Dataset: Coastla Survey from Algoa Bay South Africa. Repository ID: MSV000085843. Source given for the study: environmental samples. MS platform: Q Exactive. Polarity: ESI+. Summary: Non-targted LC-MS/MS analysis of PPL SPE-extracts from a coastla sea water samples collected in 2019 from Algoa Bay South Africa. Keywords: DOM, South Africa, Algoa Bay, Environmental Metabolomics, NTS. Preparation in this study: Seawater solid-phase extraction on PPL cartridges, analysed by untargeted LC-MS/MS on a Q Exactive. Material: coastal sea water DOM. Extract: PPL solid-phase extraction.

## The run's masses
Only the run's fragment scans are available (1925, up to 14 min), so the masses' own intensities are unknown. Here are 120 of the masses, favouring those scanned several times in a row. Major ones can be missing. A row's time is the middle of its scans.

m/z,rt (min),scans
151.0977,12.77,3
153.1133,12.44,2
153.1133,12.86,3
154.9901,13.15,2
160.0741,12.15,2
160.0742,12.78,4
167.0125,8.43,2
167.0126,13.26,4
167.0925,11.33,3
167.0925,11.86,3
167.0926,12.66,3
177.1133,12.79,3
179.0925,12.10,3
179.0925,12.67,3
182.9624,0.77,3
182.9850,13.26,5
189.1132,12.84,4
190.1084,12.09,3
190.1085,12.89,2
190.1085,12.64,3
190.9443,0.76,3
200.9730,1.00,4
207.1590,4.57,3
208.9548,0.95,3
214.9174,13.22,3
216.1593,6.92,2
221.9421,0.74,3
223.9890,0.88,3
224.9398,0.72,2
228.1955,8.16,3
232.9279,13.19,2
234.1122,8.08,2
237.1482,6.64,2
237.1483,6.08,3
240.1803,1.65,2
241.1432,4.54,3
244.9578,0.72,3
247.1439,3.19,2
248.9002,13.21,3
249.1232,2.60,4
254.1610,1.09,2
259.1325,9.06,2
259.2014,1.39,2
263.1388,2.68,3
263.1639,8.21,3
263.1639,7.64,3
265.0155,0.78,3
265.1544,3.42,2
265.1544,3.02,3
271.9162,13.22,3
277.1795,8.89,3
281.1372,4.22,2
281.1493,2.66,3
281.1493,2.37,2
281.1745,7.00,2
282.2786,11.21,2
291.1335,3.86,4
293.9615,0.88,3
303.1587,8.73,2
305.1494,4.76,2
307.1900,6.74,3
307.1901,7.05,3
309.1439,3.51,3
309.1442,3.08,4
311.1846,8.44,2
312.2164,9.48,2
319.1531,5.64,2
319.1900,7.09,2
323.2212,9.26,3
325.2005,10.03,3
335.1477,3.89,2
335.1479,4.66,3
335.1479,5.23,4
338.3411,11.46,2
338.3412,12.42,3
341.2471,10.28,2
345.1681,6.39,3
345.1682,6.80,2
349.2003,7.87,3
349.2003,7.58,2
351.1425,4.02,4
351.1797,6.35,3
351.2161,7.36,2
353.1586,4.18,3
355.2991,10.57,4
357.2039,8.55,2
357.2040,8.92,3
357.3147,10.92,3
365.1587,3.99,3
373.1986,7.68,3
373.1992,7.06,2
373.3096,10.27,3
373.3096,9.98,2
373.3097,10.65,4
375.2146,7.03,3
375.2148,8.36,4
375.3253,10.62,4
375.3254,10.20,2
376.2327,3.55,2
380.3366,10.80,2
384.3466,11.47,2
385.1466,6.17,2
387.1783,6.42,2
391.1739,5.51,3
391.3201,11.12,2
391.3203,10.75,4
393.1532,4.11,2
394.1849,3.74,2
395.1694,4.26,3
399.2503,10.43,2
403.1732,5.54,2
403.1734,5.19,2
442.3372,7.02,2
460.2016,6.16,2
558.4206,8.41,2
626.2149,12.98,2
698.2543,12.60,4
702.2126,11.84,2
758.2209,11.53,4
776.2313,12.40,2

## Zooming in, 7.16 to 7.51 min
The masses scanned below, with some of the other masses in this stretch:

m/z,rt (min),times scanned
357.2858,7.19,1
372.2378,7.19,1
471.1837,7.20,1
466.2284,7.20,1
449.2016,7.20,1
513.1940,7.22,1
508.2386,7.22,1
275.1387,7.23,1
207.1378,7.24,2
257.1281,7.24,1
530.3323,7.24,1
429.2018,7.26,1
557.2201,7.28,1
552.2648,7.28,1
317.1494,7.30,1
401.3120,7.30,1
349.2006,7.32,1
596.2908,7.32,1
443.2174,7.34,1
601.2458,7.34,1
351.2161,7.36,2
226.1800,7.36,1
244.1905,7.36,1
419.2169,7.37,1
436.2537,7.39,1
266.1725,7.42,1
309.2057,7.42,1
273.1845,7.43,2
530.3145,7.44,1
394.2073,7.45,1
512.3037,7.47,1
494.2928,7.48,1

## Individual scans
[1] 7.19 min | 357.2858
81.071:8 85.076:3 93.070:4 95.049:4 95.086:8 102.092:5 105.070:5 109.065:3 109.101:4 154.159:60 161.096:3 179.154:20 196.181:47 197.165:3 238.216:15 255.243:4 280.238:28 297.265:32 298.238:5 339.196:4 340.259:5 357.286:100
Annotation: Likely formula C18H36N4O3 ([M+H]+, ion C18H37N4O3+). Estimated probability 0.83.
Peak assignments:
357.286: C18H37N4O3+ precursor
298.238: C17H32NO3+ loss of CH5N3
297.265: C16H33N4O+ loss of C2H4O2
280.238: C16H30N3O+ loss of C2H7NO2
255.243: C15H31N2O+ loss of C3H6N2O2
238.216: C15H28NO+ loss of C3H9N3O2
197.165: C11H21N2O+ loss of C7H16N2O2
196.181: C11H22N3+ loss of C7H15NO3
179.154: C11H19N2+ loss of C7H18N2O3
161.096: C11H13O+
154.159: C10H20N+
109.101: C8H13+
109.065: C7H9O+
105.070: C8H9+
102.092: C5H12NO+
95.086: C7H11+
95.049: C6H7O+
93.070: C7H9+
85.076: C4H9N2+
81.071: C6H9+

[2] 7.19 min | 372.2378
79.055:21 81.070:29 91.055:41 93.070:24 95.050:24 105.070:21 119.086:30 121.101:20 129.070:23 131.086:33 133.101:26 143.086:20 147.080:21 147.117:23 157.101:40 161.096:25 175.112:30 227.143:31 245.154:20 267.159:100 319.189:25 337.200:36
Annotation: Likely formula C19H30O6 ([M+NH4]+, ion C19H34NO6+). Estimated probability 0.97.
Peak assignments:
337.200: C19H29O5+ loss of H2O + NH3
267.159: C15H23O4+ loss of C4H11NO2
245.154: C16H21O2+
227.143: C16H19O+
175.112: C12H15O+
161.096: C11H13O+
157.101: C12H13+
147.117: C11H15+
147.080: C10H11O+
143.086: C11H11+
131.086: C10H11+
129.070: C10H9+
119.086: C9H11+
105.070: C8H9+
95.050: C6H7O+
93.070: C7H9+
91.055: C7H7+
81.070: C6H9+
79.055: C6H7+

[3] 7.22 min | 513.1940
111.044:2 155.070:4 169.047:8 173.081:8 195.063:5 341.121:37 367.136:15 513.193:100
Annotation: Likely formula C22H34O12 ([M+Na]+, ion C22H34NaO12+). Estimated probability 0.99. Class: Carboxylic acids and derivatives.
Peak assignments:
513.193: C22H34NaO12+ precursor
367.136: C16H24NaO8+ loss of C6H10O4
341.121: C14H22NaO8+ loss of C8H12O4
195.063: C8H12NaO4+
173.081: C8H13O4+
169.047: C6H10NaO4+
155.070: C8H11O3+
111.044: C6H7O2+
Chance of each structure for C22H34O12 [M+Na]+:
0.17 O=C(O)CCCCC(=O)OCCOC(=O)CCCCC(=O)OCCOC(=O)CCCCC(=O)O (in silico)
0.83 other

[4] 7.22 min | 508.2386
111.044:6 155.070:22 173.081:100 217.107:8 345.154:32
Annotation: Elutes with scan 3, and together they fit one molecule, C22H34O12, as [M+Na]+ there and [M+NH4]+ here. The ion is then C22H38NO12+.
Peak assignments:
345.154: C16H25O8+ loss of C6H13NO4
217.107: C10H17O5+
173.081: C8H13O4+
155.070: C8H11O3+
111.044: C6H7O2+
Chance of each structure for C22H34O12 [M+NH4]+:
0.19 O=C(O)CCCCC(=O)OCCOC(=O)CCCCC(=O)OCCOC(=O)CCCCC(=O)O (in silico)
0.03 bis[2-[2-(4-oxobutanoyloxy)ethoxy]ethyl] hexanedioate, O=CCCC(=O)OCCOCCOC(=O)CCCCC(=O)OCCOCCOC(=O)CCC=O
0.78 other

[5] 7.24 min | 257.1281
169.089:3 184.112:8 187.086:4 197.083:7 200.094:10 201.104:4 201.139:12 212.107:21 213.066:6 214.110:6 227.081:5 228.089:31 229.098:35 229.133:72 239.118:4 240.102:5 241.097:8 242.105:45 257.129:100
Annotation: The ion is C15H17N2O2+. Possibly formed in the source. Estimated probability 1.00.
Peak assignments:
257.129: C15H17N2O2+ precursor
242.105: C14H14N2O2+•
241.097: C14H13N2O2+ loss of CH4
240.102: C15H14NO2+ loss of NH3
239.118: C15H15N2O+ loss of H2O
229.133: C14H17N2O+ loss of CO
229.098: C13H13N2O2+ loss of C2H4
228.089: C13H12N2O2+•
227.081: C13H11N2O2+ loss of C2H6
213.066: C12H9N2O2+ loss of C3H8
212.107: C14H14NO+ loss of CH3NO
201.139: C13H17N2+ loss of C2O2
201.104: C12H13N2O+ loss of C3H4O
200.094: C12H12N2O+•
187.086: C11H11N2O+ loss of C4H6O
184.112: C13H14N+ loss of C2H3NO2

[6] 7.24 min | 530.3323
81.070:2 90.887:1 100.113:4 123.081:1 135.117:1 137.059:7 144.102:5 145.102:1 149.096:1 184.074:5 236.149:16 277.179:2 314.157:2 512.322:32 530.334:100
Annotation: Ion formula probably C27H48NO9+. Estimated probability 0.69.
Peak assignments:
530.334: C27H48NO9+ precursor
512.322: C27H46NO8+ loss of H2O
236.149: C10H22NO5+
149.096: C10H13O+
144.102: C7H14NO2+
137.059: C8H9O2+
135.117: C10H15+
123.081: C8H11O+
100.113: C6H14N+
81.070: C6H9+

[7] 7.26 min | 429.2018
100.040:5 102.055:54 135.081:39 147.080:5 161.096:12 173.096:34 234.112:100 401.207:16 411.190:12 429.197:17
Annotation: Likely formula C23H28N2O6 ([M+H]+, ion C23H29N2O6+). Estimated probability 0.83.
Peak assignments:
401.207: C22H29N2O5+ loss of CO
234.112: C13H16NO3+ loss of C10H13NO3
173.096: C12H13O+
161.096: C11H13O+
147.080: C10H11O+
102.055: C4H8NO2+
100.040: C4H6NO2+
Chance of each structure for C23H28N2O6 [M+H]+:
0.15 CC(C)(c1ccc(OCC(O)CNC=O)cc1)c1ccc(OCC2CNC(=O)O2)cc1 (in silico)
0.85 other

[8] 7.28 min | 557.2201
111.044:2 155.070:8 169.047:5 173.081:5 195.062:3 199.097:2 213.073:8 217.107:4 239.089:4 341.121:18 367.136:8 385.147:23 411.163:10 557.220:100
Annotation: Likely formula C24H38O13 ([M+Na]+, ion C24H38NaO13+). Estimated probability 0.99. Class: Carboxylic acids and derivatives.
Peak assignments:
557.220: C24H38NaO13+ precursor
411.163: C18H28NaO9+ loss of C6H10O4
385.147: C16H26NaO9+ loss of C8H12O4
367.136: C16H24NaO8+ loss of C8H14O5
341.121: C14H22NaO8+
239.089: C10H16NaO5+
217.107: C10H17O5+
213.073: C8H14NaO5+
199.097: C10H15O4+
195.062: C8H12NaO4+
173.081: C8H13O4+
169.047: C6H10NaO4+
155.070: C8H11O3+
111.044: C6H7O2+
Chance of each structure for C24H38O13 [M+Na]+:
0.17 O=C(O)CCCCC(=O)OCCOC(=O)CCCCC(=O)OCCOC(=O)CCCCC(=O)OCCO (in silico)
0.83 other

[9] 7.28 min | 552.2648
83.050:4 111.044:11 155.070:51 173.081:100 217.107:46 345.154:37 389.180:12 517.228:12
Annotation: Comes out with scan 8, and the two masses fit one molecule, C24H38O13, as [M+Na]+ there and [M+NH4]+ here. That would make the ion C24H42NO13+.
Peak assignments:
517.228: C24H37O12+ loss of H2O + NH3
389.180: C18H29O9+ loss of C6H13NO4
345.154: C16H25O8+
217.107: C10H17O5+
173.081: C8H13O4+
155.070: C8H11O3+
111.044: C6H7O2+
83.050: C5H7O+
Chance of each structure for C24H38O13 [M+NH4]+:
0.08 O=C(O)CCCCC(=O)OCCOC(=O)CCCCC(=O)OCCOC(=O)CCCCC(=O)OCCO (in silico)
0.03 O=C(O)CCCCC(=O)OCCOCCOC(=O)CCCCC(=O)OCCOC(=O)CCCCC(=O)O (in silico)
0.89 other

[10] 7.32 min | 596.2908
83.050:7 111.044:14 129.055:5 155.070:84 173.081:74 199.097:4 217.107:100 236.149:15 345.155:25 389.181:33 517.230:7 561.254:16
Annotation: Likely formula C26H42O14 ([M+NH4]+, ion C26H46NO14+). Estimated probability 0.89. Class: Carboxylic acids and derivatives.
Peak assignments:
561.254: C26H41O13+ loss of H2O + NH3
517.230: C24H37O12+
389.181: C18H29O9+
345.155: C16H25O8+
236.149: C10H22NO5+
217.107: C10H17O5+
199.097: C10H15O4+
173.081: C8H13O4+
155.070: C8H11O3+
129.055: C6H9O3+
111.044: C6H7O2+
83.050: C5H7O+
Chance of each structure for C26H42O14 [M+NH4]+:
0.19 O=C(O)CCCCC(=O)OCCOCCOC(=O)CCCCC(=O)OCCOCCOC(=O)CCCCC(=O)O (in silico)
0.81 other

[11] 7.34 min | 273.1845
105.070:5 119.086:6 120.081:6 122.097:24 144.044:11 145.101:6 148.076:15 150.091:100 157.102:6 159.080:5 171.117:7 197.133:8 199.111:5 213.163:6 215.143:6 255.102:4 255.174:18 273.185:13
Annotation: The ion is C18H25O2+. Much of the strong signal is not assigned to this ion.

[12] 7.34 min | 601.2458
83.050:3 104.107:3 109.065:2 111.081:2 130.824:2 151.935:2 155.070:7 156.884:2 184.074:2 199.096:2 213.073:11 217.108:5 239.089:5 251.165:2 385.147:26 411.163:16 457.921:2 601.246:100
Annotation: Comes out with scan 10, and the two masses fit one molecule, C26H42O14, as [M+NH4]+ there and [M+Na]+ here. So this ion is probably C26H42NaO14+.
Peak assignments:
601.246: C26H42NaO14+ precursor
411.163: C18H28NaO9+ loss of C8H14O5
385.147: C16H26NaO9+
251.165: C15H23O3+
239.089: C10H16NaO5+
217.108: C10H17O5+
155.070: C8H11O3+
111.081: C7H11O+
109.065: C7H9O+
83.050: C5H7O+
Chance of each structure for C26H42O14 [M+Na]+:
0.09 O=C(O)CCCCC(=O)OCCOCCOC(=O)CCCCC(=O)OCCOCCOC(=O)CCCCC(=O)O (in silico)
0.03 O=C(CCCCC(=O)OCCOC(=O)CCCCC(=O)OCCOC(=O)CCCCC(=O)OCCO)OCCO (in silico)
0.88 other

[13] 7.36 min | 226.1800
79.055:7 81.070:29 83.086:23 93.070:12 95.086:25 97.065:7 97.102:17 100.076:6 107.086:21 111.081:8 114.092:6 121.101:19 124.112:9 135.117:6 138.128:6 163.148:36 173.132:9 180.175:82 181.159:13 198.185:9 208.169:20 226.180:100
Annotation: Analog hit: Brassylic acid | O=C(O)CCCCCCCCCCCC(=O)O | [M+H-H2O]+ | delta -0.9840 | +HN -O. Ion formula C13H24NO2+. Probably O replaced by NH (such as acid to amide); the site is not known. The scaffold is a hypothesis.
Peak assignments:
226.180: C13H24NO2+ precursor
208.169: C13H22NO+ loss of H2O
181.159: C12H21O+ loss of CH3NO
180.175: C12H22N+ loss of CH2O2
173.132: C13H17+ loss of 2 H2O + NH3
163.148: C12H19+ loss of CH5NO2
138.128: C9H16N+ loss of C4H8O2
135.117: C10H15+ loss of C3H9NO2
124.112: C8H14N+ loss of C5H10O2
114.092: C6H12NO+ loss of C7H12O
111.081: C7H11O+ loss of C6H13NO
107.086: C8H11+ loss of C5H13NO2
100.076: C5H10NO+ loss of C8H14O
97.102: C7H13+ loss of C6H11NO2
97.065: C6H9O+ loss of C7H15NO
95.086: C7H11+ loss of C6H13NO2
93.070: C7H9+ loss of C6H15NO2
83.086: C6H11+ loss of C7H13NO2
81.070: C6H9+ loss of C7H15NO2
79.055: C6H7+ loss of C7H17NO2

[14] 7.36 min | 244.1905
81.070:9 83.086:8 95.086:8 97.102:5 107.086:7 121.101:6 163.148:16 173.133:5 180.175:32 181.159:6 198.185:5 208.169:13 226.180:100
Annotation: Likely formula C13H25NO3 ([M+H]+, ion C13H26NO3+). Estimated probability 0.99.
Peak assignments:
226.180: C13H24NO2+ loss of H2O
208.169: C13H22NO+ loss of 2 H2O
198.185: C12H24NO+ loss of CH2O2
181.159: C12H21O+ loss of CH5NO2
180.175: C12H22N+ loss of CH2O2 + H2O
173.133: C13H17+
163.148: C12H19+
107.086: C8H11+
97.102: C7H13+ loss of C6H13NO3
95.086: C7H11+ loss of C6H15NO3
83.086: C6H11+ loss of C7H15NO3
81.070: C6H9+ loss of C7H17NO3
Chance of each structure for C13H25NO3 [M+H]+:
0.21 13-amino-13-oxotridecanoic acid, NC(=O)CCCCCCCCCCCC(=O)O (in silico)
0.79 other

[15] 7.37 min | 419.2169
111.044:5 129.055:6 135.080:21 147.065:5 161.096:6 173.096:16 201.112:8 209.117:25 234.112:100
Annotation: Likely formula C22H27NO6 ([M+NH4]+, ion C22H31N2O6+). Estimated probability 0.98. Class: Benzene and substituted derivatives.
Peak assignments:
234.112: C13H16NO3+ loss of C9H15NO3
209.117: C12H17O3+
201.112: C10H17O4+
173.096: C12H13O+
161.096: C11H13O+
147.065: C6H11O4+
129.055: C6H9O3+
111.044: C6H7O2+
Chance of each structure for C22H27NO6 [M+NH4]+:
0.19 CC(C)(c1ccc(OCC(O)CO)cc1)c1ccc(OCC2CNC(=O)O2)cc1 (in silico)
0.81 other

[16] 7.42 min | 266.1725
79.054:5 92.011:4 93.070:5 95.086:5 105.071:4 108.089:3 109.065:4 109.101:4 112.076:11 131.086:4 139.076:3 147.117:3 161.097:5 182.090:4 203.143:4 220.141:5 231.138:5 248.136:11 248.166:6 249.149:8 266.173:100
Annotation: Elutes with scan 14, and together they fit one molecule, C13H25NO3, as [M+H]+ there and [M+Na]+ here. So this ion is probably C13H25NNaO3+.
Peak assignments:
266.173: C13H25NNaO3+ precursor
161.097: C11H13O+
147.117: C11H15+
139.076: C8H11O2+
131.086: C10H11+
112.076: C6H10NO+ loss of C7H15NaO2
109.101: C8H13+ loss of C5H12NNaO3
109.065: C7H9O+
105.071: C8H9+
95.086: C7H11+ loss of C6H14NNaO3
93.070: C7H9+
92.011: C3H3NNaO+ loss of C10H22O2
79.054: C6H7+

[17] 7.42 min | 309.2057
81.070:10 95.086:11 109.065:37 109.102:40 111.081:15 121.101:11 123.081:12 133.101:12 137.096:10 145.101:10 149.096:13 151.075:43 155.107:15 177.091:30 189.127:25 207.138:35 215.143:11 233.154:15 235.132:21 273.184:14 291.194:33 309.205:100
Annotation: The ion is C18H29O4+. This ion alone may not settle the call. Estimated probability 0.98.
Peak assignments:
309.205: C18H29O4+ precursor
233.154: C15H21O2+ loss of C3H8O2
215.143: C15H19O+
207.138: C13H19O2+ loss of C5H10O2
189.127: C13H17O+ loss of C5H12O3
177.091: C11H13O2+ loss of C7H16O2
155.107: C9H15O2+ loss of C9H14O2
151.075: C9H11O2+ loss of C9H18O2
149.096: C10H13O+ loss of C8H16O3
137.096: C9H13O+ loss of C9H16O3
123.081: C8H11O+ loss of C10H18O3
111.081: C7H11O+ loss of C11H18O3
109.102: C8H13+
109.065: C7H9O+
95.086: C7H11+
81.070: C6H9+

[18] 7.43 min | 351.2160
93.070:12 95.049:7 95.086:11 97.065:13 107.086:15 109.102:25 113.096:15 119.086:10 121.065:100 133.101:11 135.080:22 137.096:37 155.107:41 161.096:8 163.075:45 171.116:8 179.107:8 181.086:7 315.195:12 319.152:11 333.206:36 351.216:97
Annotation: The ion is C20H31O5+. Estimated probability 0.99.
Peak assignments:
351.216: C20H31O5+ precursor
333.206: C20H29O4+ loss of H2O
315.195: C20H27O3+ loss of 2 H2O
181.086: C10H13O3+ loss of C10H18O2
179.107: C11H15O2+ loss of C9H16O3
163.075: C10H11O2+ loss of C10H20O3
161.096: C11H13O+ loss of C9H18O4
155.107: C9H15O2+ loss of C11H16O3
137.096: C9H13O+
121.065: C8H9O+
119.086: C9H11+
113.096: C7H13O+
109.102: C8H13+
107.086: C8H11+
97.065: C6H9O+
95.086: C7H11+
95.049: C6H7O+
93.070: C7H9+

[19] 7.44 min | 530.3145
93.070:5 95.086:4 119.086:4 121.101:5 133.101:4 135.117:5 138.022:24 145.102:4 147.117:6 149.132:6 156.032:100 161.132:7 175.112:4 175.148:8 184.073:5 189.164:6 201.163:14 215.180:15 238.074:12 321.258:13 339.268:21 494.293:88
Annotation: Level 3: related to the [M+H]+ ion of Chenodeoxycholyl 1-Aminopropan-2-ol, CC(O)CNC(=O)CCC(C)C1CCC2C3C(O)CC4CC(O)CCC4(C)C3CCC12C, with +O3S (+79.9568 Da). Formula C27H47NO7S, [M+H]+. The link is tentative.
Peak assignments:
494.293: C27H44NO5S+ loss of 2 H2O
339.268: C24H35O+
321.258: C24H33+
238.074: C8H16NO5S+
215.180: C16H23+
201.163: C15H21+
189.164: C14H21+
175.148: C13H19+
175.112: C12H15O+
161.132: C12H17+
156.032: C3H10NO4S+
149.132: C11H17+
147.117: C11H15+
138.022: C3H8NO3S+
135.117: C10H15+
119.086: C9H11+
95.086: C7H11+
93.070: C7H9+

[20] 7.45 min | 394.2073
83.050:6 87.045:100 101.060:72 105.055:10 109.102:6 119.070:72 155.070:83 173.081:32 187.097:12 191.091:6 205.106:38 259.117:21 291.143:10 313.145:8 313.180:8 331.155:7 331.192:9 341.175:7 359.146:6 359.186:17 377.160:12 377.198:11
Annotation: Likely formula C17H28O9 ([M+NH4]+, ion C17H32NO9+). Estimated probability 0.99. Class: Carboxylic acids and derivatives.
Peak assignments:
291.143: C13H23O7+ loss of C4H9NO2
205.106: C9H17O5+ loss of C8H15NO4
191.091: C8H15O5+
187.097: C9H15O4+
173.081: C8H13O4+
155.070: C8H11O3+
119.070: C5H11O3+
109.102: C8H13+
105.055: C4H9O3+
101.060: C5H9O2+
87.045: C4H7O2+
83.050: C5H7O+

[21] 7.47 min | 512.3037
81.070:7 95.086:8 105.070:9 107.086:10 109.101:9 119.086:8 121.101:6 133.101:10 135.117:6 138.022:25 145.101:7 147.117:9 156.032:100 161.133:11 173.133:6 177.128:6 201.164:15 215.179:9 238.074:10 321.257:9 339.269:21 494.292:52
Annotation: Comes out with scan 19, and together they fit one molecule, C27H47NO7S, as [M+H]+ there and [M+H-H2O]+ here. The ion is then C27H46NO6S+.
Peak assignments:
339.269: C24H35O+
238.074: C8H16NO5S+
201.164: C15H21+
177.128: C12H17O+
173.133: C13H17+
161.133: C12H17+
156.032: C3H10NO4S+
147.117: C11H15+
138.022: C3H8NO3S+
135.117: C10H15+
119.086: C9H11+
109.101: C8H13+
107.086: C8H11+
105.070: C8H9+
95.086: C7H11+
81.070: C6H9+

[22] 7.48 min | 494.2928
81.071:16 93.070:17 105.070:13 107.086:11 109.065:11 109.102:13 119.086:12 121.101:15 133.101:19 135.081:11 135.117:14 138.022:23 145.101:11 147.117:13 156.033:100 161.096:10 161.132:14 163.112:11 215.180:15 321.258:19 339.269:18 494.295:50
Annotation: Elutes with scan 19, and the two masses fit one molecule, C27H47NO7S, as [M+H]+ there and [M+H-2H2O]+ here. The ion is then C27H44NO5S+.
Peak assignments:
494.295: C27H44NO5S+ precursor
321.258: C24H33+
215.180: C16H23+
163.112: C11H15O+
161.132: C12H17+
161.096: C11H13O+
156.033: C3H10NO4S+
147.117: C11H15+
138.022: C3H8NO3S+
135.117: C10H15+
119.086: C9H11+
109.102: C8H13+
109.065: C7H9O+
107.086: C8H11+
105.070: C8H9+
93.070: C7H9+
81.071: C6H9+

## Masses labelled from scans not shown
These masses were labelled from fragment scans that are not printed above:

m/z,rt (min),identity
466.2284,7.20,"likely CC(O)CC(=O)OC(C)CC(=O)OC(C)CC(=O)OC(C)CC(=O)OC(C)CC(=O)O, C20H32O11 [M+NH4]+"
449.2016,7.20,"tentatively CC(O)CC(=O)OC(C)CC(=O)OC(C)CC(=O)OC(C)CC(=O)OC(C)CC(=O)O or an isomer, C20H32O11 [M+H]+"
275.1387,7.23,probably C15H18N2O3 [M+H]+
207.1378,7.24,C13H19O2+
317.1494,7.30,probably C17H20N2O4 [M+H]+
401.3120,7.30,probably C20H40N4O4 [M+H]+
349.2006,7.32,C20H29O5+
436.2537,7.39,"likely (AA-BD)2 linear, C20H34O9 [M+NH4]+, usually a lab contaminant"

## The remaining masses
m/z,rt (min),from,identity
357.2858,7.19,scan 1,probably C18H36N4O3 [M+H]+
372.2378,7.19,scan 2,probably C19H30O6 [M+NH4]+
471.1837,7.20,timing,probably [M+Na]+ of the molecule that gives 466.2284 (C20H32O11)
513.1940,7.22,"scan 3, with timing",probably [M+Na]+ of the molecule that gives 508.2386 (C22H34O12)
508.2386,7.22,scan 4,probably C22H34O12 [M+NH4]+
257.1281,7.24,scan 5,C15H17N2O2+
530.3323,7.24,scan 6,tentatively C27H48NO9+
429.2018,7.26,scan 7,probably C23H28N2O6 [M+H]+
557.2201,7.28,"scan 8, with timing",probably [M+Na]+ of the molecule that gives 552.2648 (C24H38O13)
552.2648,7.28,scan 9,probably C24H38O13 [M+NH4]+
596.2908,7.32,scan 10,probably C26H42O14 [M+NH4]+
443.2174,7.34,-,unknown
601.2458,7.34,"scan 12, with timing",probably [M+Na]+ of the molecule that gives 596.2908 (C26H42O14)
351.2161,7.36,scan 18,C20H31O5+
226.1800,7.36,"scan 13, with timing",probably [M+H-H2O]+ of the molecule that gives 244.1905 (C13H25NO3)
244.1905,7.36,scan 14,probably C13H25NO3 [M+H]+
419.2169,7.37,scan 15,probably C22H27NO6 [M+NH4]+
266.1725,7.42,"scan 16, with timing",probably [M+Na]+ of the molecule that gives 244.1905 (C13H25NO3)
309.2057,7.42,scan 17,probably C18H29O4+
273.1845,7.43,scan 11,probably C18H25O2+ (the spectrum may be mixed)
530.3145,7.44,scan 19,probably C27H47NO7S [M+H]+
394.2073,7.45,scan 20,probably C17H28O9 [M+NH4]+
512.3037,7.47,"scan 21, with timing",probably [M+H-H2O]+ of the molecule that gives 530.3145 (C27H47NO7S)
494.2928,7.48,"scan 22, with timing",probably [M+H-2H2O]+ of the molecule that gives 530.3145 (C27H47NO7S)

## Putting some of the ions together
- At 7.20 min, 2 masses probably come from one molecule, likely CC(O)CC(=O)OC(C)CC(=O)OC(C)CC(=O)OC(C)CC(=O)OC(C)CC(=O)O (C20H32O11): 466.2284 [M+NH4]+ and 471.1837 [M+Na]+.
- At 7.22 min, 2 masses probably come from one molecule, C22H34O12: 508.2386 [M+NH4]+ and 513.1940 [M+Na]+.
- At 7.28 min, 2 masses probably come from one molecule, C24H38O13: 552.2648 [M+NH4]+ and 557.2201 [M+Na]+.
- At 7.32 min, 2 masses probably come from one molecule, C26H42O14: 596.2908 [M+NH4]+ and 601.2458 [M+Na]+.
- At 7.36 min, 3 masses probably come from one molecule, C13H25NO3: 244.1905 [M+H]+, 266.1725 [M+Na]+ and 226.1800 [M+H-H2O]+.
- At 7.44 min, 3 masses probably come from one molecule, C27H47NO7S: 530.3145 [M+H]+, 512.3037 [M+H-H2O]+ and 494.2928 [M+H-2H2O]+.